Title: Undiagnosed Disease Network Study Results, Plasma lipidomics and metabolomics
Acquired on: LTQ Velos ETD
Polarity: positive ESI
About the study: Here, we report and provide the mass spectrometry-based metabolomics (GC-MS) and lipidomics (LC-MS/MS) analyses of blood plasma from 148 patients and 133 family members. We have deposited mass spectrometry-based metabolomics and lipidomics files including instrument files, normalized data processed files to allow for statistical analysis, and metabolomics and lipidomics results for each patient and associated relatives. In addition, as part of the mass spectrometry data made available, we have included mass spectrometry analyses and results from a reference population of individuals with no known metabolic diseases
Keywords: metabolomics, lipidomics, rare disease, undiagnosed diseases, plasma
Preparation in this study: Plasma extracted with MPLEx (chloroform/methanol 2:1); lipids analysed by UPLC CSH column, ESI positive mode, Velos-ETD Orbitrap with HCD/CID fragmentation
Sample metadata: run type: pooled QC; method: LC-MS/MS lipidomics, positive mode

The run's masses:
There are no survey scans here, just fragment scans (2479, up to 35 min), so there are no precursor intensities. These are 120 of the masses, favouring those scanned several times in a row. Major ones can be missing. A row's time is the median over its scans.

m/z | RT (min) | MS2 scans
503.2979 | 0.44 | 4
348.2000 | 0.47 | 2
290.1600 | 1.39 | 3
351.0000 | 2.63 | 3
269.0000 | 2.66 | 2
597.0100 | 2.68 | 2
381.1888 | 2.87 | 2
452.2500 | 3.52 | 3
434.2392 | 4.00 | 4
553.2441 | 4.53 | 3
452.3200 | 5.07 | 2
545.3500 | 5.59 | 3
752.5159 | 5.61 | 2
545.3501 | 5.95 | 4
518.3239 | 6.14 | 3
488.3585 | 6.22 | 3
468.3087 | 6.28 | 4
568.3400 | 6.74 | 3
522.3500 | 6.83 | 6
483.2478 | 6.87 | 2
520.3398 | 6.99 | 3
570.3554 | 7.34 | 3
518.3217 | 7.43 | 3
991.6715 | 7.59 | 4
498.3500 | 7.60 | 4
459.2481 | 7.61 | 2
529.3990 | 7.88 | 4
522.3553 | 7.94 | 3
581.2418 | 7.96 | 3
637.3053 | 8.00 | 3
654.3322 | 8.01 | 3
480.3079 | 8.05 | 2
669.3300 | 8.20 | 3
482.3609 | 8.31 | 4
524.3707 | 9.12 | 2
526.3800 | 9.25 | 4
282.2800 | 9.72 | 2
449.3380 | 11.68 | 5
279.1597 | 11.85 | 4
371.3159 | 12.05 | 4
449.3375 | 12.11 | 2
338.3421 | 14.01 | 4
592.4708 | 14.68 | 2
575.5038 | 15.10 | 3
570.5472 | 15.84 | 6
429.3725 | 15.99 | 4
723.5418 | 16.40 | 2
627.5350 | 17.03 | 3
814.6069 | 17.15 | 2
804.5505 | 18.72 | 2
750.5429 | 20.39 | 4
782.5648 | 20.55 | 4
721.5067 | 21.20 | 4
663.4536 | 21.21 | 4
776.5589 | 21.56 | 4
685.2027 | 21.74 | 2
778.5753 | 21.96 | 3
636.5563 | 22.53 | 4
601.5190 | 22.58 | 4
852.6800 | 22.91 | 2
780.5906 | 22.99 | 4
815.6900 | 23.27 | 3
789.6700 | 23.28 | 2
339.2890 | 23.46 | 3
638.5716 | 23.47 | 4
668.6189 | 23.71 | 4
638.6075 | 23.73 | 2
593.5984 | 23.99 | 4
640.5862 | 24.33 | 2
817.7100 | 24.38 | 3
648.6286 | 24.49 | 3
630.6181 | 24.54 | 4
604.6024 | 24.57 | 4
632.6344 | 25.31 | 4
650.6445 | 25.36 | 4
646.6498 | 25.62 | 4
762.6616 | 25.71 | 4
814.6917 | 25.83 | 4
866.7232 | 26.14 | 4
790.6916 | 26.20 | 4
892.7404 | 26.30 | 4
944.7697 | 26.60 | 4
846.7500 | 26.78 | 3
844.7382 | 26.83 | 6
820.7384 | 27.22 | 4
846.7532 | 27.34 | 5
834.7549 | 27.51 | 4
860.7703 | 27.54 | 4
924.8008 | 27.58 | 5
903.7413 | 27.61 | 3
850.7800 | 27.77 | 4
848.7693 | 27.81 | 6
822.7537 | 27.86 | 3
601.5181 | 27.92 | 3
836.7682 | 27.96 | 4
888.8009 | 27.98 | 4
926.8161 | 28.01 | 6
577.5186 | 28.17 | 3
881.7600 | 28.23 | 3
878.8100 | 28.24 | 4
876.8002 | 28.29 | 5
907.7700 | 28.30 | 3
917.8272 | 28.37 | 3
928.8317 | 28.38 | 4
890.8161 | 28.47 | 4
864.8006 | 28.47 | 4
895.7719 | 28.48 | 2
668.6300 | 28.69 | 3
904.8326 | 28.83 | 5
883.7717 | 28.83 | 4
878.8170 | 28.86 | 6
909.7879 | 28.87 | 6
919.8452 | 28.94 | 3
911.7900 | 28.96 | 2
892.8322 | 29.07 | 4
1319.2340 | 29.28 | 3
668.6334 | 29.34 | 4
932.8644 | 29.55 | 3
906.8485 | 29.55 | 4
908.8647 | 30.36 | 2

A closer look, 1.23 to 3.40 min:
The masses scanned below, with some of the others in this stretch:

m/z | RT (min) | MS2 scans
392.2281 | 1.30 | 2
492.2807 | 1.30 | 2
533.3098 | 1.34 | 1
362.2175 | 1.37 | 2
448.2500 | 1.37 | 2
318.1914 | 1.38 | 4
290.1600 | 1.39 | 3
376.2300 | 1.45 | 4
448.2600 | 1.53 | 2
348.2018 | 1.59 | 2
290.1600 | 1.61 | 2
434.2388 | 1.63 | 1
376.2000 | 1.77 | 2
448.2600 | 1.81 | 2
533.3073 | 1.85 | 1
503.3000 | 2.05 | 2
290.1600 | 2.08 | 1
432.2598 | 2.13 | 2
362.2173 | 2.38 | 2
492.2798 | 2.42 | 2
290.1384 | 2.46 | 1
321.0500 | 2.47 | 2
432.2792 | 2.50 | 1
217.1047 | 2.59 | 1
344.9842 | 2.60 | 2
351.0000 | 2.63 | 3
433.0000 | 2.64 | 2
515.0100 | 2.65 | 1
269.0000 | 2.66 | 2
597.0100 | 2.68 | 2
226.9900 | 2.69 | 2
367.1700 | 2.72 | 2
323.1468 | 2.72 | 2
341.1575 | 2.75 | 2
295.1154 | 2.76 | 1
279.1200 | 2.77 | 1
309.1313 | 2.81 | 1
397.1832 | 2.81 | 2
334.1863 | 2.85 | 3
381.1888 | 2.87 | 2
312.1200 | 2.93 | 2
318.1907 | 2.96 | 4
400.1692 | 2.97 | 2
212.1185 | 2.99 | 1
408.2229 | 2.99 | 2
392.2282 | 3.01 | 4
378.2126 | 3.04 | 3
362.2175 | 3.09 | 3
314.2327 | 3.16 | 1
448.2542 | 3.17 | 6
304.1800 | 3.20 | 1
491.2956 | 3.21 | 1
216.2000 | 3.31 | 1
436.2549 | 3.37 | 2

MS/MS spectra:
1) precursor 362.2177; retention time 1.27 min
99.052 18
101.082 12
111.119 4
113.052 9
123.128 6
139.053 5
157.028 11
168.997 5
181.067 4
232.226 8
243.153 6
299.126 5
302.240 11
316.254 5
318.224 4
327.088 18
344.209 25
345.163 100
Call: Ion formula C17H32NO7+; adduct and structure open. A better scan would help confirm this.

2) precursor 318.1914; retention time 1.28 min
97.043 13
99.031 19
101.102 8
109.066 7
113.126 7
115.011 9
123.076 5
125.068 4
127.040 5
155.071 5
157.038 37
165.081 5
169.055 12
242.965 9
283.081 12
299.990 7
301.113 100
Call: Ion formula C15H28NO6+; adduct and structure open. A better scan would help confirm this. Much of the strong signal is not assigned to this ion.

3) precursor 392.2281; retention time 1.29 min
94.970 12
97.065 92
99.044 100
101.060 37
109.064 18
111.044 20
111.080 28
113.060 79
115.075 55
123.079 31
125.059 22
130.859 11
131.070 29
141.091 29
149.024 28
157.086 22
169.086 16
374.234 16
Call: Best ion formula, uncertain: C18H34NO8+.
Peaks:
169.086 = C9H13O3+
157.086 = C8H13O3+
141.091 = C8H13O2+
131.070 = C6H11O3+
125.059 = C7H9O2+
115.075 = C6H11O2+
113.060 = C6H9O2+
111.080 = C7H11O+
111.044 = C6H7O2+
109.064 = C7H9O+
101.060 = C5H9O2+
99.044 = C5H7O2+
97.065 = C6H9O+

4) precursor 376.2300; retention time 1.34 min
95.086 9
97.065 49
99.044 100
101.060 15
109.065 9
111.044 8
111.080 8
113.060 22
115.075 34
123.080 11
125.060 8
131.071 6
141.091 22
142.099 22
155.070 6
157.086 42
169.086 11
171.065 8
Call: Ranked ion formulas (unconfirmed): C16H35NNaO7+, score 0.77. Top candidate: [M+Na]+ of C16H35NO7. Under C16H35NNaO7+: fragments: 171.065 C8H11O4+, 169.086 C9H13O3+, 157.086 C8H13O3+, 155.070 C8H11O3+, 141.091 C8H13O2+, 131.071 C6H11O3+, 125.060 C7H9O2+, 123.080 C8H11O+, 115.075 C6H11O2+, 113.060 C6H9O2+, 111.080 C7H11O+, 111.044 C6H7O2+, 109.065 C7H9O+, 101.060 C5H9O2+, 99.044 C5H7O2+, 97.065 C6H9O+, 95.086 C7H11+.

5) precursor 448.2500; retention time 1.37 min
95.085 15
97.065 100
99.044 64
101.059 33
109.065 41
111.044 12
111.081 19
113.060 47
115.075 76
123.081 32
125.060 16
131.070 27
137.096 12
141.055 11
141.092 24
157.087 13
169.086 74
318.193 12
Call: Fragments with one fitting formula: 157.087 C8H13O3+, 141.092 C8H13O2+, 141.055 C7H9O3+, 137.096 C9H13O+, 131.070 C6H11O3+, 125.060 C7H9O2+, 123.081 C8H11O+, 113.060 C6H9O2+, 111.081 C7H11O+, 111.044 C6H7O2+, 109.065 C7H9O+, 95.085 C7H11+. Ranked ion formulas (unconfirmed): C28H34NO4+, score 0.11; C25H38NO4S+, score 0.11.

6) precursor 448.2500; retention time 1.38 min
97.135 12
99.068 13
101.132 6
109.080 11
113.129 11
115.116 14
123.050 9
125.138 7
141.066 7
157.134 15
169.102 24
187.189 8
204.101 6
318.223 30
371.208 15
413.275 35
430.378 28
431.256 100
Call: Fragments with one fitting formula: 169.102 C13H13+, 157.134 C8H17N2O+, 141.066 C6H9N2O2+, 101.132 C7H17+.

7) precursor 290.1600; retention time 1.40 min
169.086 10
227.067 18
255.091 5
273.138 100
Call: Ion formula C13H24NO6+; adduct and structure open. A better scan would help confirm this. Much of the strong signal is not assigned to this ion.

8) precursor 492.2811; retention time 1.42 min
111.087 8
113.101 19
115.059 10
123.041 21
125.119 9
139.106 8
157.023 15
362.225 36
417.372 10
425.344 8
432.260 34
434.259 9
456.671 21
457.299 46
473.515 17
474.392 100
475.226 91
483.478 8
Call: Best ion formula, uncertain: C23H42NO10+. A better scan would help confirm this. Much of the strong signal is not assigned to this ion.

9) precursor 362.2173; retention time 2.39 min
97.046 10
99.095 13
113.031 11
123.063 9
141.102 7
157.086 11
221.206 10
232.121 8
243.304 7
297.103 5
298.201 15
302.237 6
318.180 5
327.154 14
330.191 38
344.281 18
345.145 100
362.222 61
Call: Losses from the precursor: CH4O to 330.191, CH2O2 + H2O to 298.201. Fragments with one fitting formula: 157.086 C8H13O3+.

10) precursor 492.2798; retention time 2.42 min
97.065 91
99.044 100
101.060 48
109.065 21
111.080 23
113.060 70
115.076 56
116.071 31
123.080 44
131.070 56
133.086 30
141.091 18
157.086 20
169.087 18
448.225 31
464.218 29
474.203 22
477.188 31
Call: Ion formula C23H42NO10+; adduct and structure open.
Peaks:
169.087 = C9H13O3+
157.086 = C8H13O3+
141.091 = C8H13O2+
133.086 = C6H13O3+
131.070 = C6H11O3+
123.080 = C8H11O+
115.076 = C6H11O2+
113.060 = C6H9O2+
111.080 = C7H11O+
109.065 = C7H9O+
101.060 = C5H9O2+
99.044 = C5H7O2+
97.065 = C6H9O+

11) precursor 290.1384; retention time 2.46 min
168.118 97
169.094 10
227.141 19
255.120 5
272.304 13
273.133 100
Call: Best ion formula, uncertain: C16H20NO4+. A better scan would help confirm this.

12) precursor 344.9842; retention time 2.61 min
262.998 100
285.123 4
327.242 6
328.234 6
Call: Ranked ion formulas (unconfirmed): C11H9N2O7S2+, score 0.15.

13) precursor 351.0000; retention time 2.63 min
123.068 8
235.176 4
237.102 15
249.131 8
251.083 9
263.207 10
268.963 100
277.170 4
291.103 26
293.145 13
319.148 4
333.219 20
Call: Reads as salt cluster ion (C8H12O8Na5+). A better scan would help confirm this.

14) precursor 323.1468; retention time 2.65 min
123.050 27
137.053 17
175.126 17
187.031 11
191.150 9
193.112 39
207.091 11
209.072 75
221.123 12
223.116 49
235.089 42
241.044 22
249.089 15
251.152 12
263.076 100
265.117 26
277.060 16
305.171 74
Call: Best ion formula, uncertain: C15H24NaO6+. A better scan would help confirm this.

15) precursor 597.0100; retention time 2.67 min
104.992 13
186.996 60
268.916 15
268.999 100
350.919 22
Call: Reads as salt cluster ion (C14H21O14Na8+).

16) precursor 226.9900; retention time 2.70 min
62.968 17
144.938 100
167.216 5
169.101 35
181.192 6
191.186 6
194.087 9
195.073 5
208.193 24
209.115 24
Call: Likely inorganic or metal-containing ion. A better scan would help confirm this.

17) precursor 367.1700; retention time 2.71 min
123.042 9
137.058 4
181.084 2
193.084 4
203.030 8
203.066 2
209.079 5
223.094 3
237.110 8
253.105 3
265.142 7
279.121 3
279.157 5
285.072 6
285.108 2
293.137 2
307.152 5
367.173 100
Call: Ion C17H28NaO7+, likely [M+Na]+ of C17H28O7; structure open.
Peaks:
367.173 = C17H28NaO7+ (precursor)
307.152 = C15H24NaO5+ (loss of C2H4O2)
293.137 = C14H22NaO5+ (loss of C3H6O2)
279.157 = C14H24NaO4+ (loss of C3H4O3)
279.121 = C13H20NaO5+ (loss of C4H8O2)
265.142 = C13H22NaO4+ (loss of C4H6O3)
253.105 = C11H18NaO5+ (loss of C6H10O2)
237.110 = C11H18NaO4+ (loss of C6H10O3)
223.094 = C10H16NaO4+ (loss of C7H12O3)
209.079 = C9H14NaO4+ (loss of C8H14O3)
193.084 = C9H14NaO3+ (loss of C8H14O4)
181.084 = C8H14NaO3+ (loss of C9H14O4)
137.058 = C6H10NaO2+
123.042 = C5H8NaO2+

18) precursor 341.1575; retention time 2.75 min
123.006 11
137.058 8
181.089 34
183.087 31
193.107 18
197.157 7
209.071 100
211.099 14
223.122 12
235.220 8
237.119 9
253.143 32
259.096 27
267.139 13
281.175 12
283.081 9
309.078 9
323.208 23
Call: Best ion formula, uncertain: C15H26NaO7+. A better scan would help confirm this.

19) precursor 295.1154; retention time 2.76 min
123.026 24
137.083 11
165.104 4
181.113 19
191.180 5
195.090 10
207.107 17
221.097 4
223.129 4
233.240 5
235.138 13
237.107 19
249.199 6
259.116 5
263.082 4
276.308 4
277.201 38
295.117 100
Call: Best ion formula, uncertain: C13H20NaO6+. This ion alone may not settle the call.

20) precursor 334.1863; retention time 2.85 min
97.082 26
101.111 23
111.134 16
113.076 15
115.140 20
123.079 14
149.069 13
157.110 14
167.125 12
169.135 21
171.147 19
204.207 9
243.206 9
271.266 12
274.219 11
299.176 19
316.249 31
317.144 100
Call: Ion formula C15H28NO7+; adduct and structure open. A better scan would help confirm this. Much of the strong signal is not assigned to this ion.

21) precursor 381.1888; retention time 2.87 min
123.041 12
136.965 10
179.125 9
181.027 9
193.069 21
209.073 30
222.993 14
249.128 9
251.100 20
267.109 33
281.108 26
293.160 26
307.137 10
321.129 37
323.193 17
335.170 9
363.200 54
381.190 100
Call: Best ion formula, uncertain: C18H30NaO7+. A better scan would help confirm this.

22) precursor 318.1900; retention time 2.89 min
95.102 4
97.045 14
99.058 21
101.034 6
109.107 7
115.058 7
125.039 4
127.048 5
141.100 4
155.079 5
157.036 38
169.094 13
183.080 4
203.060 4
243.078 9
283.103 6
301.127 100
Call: Ion formula C15H28NO6+; adduct and structure open. A better scan would help confirm this. Much of the strong signal is not assigned to this ion.

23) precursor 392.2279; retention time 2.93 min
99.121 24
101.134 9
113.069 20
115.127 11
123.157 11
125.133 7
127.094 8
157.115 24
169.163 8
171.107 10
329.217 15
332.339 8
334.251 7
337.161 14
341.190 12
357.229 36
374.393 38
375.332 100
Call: Best ion formula, uncertain: C19H30N5O4+. A better scan would help confirm this.

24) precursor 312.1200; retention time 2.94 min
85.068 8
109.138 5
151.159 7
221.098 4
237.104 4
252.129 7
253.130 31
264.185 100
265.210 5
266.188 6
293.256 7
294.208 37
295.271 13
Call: Ion formula C16H19NNaO4+; adduct and structure open. This ion alone may not settle the call.

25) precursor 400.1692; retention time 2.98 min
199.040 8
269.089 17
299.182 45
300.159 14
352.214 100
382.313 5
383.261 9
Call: Ion formula C21H26N3O3S+; adduct and structure open. A better scan would help confirm this.

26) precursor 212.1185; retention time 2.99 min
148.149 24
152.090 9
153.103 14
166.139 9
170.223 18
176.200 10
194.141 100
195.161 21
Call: Best ion formula, uncertain: C13H14N3+. A better scan would help confirm this. Much of the strong signal is not assigned to this ion.

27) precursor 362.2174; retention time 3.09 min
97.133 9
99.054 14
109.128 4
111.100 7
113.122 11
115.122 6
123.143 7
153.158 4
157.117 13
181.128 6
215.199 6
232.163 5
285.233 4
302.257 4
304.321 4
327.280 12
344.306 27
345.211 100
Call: Ion formula C17H32NO7+; adduct and structure open. A better scan would help confirm this. Much of the strong signal is not assigned to this ion.

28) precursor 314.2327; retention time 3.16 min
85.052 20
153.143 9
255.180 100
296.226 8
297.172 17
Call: Ion formula C17H32NO4+; adduct and structure open. A better scan would help confirm this.

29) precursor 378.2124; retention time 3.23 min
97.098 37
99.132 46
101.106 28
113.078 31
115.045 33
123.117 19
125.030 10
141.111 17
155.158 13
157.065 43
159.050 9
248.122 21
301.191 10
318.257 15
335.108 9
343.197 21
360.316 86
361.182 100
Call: Best ion formula, uncertain: C17H32NO8+. A better scan would help confirm this.

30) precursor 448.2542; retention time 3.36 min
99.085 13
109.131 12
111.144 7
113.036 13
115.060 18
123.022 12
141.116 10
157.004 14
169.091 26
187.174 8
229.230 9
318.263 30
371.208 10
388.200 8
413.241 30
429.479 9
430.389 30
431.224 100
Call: Unassigned.

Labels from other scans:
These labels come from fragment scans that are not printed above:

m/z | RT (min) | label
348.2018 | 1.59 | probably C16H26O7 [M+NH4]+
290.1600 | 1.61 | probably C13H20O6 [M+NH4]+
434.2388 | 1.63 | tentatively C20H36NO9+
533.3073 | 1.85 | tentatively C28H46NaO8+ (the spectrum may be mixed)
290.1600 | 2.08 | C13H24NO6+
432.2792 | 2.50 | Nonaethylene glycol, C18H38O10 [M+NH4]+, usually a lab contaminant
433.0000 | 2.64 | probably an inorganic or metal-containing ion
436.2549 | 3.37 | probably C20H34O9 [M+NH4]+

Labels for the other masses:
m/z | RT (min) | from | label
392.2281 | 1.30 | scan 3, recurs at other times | tentatively C18H34NO8+ (perhaps background, or a peak's tail)
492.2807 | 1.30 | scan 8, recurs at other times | tentatively C23H42NO10+ (the spectrum may be mixed) (perhaps background, or a peak's tail)
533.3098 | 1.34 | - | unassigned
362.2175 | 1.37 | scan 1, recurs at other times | probably C17H32NO7+ (perhaps background, or a peak's tail)
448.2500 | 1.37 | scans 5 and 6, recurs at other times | unassigned (perhaps background, or a peak's tail)
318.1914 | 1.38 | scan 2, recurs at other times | probably C15H28NO6+ (the spectrum may be mixed) (perhaps background, or a peak's tail)
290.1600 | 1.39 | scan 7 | probably C13H24NO6+ (the spectrum may be mixed)
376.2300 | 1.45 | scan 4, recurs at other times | unassigned (perhaps background, or a peak's tail)
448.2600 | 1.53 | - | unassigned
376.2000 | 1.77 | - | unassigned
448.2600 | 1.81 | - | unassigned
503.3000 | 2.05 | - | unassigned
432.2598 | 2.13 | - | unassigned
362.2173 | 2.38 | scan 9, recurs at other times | unassigned (perhaps background, or a peak's tail)
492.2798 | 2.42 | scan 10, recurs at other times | C23H42NO10+ (perhaps background, or a peak's tail)
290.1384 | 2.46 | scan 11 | tentatively C16H20NO4+
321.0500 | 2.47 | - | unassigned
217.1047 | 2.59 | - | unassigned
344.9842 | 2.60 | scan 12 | unassigned
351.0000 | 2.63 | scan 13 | probably a salt cluster ion
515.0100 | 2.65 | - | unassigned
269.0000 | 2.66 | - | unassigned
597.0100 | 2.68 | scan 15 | probably a salt cluster ion
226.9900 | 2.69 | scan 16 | probably an inorganic or metal-containing ion
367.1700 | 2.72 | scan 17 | probably C17H28O7 [M+Na]+
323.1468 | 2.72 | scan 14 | tentatively C15H24NaO6+
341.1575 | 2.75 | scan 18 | tentatively C15H26NaO7+
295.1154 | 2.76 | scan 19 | tentatively C13H20NaO6+
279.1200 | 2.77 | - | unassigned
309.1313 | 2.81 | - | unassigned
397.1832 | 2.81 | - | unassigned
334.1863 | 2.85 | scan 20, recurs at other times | probably C15H28NO7+ (the spectrum may be mixed) (perhaps background, or a peak's tail)
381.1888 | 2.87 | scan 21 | tentatively C18H30NaO7+
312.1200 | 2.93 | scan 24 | probably C16H19NNaO4+
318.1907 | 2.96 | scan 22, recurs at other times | probably C15H28NO6+ (the spectrum may be mixed) (perhaps background, or a peak's tail)
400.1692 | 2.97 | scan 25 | probably C21H26N3O3S+
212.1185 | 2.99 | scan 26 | tentatively C13H14N3+ (the spectrum may be mixed)
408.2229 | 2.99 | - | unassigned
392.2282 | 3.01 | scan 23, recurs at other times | tentatively C19H30N5O4+ (perhaps background, or a peak's tail)
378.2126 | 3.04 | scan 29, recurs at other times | tentatively C17H32NO8+ (perhaps background, or a peak's tail)
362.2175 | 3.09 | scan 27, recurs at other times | probably C17H32NO7+ (the spectrum may be mixed) (perhaps background, or a peak's tail)
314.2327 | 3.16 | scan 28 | probably C17H32NO4+
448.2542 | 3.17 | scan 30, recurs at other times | unassigned (perhaps background, or a peak's tail)
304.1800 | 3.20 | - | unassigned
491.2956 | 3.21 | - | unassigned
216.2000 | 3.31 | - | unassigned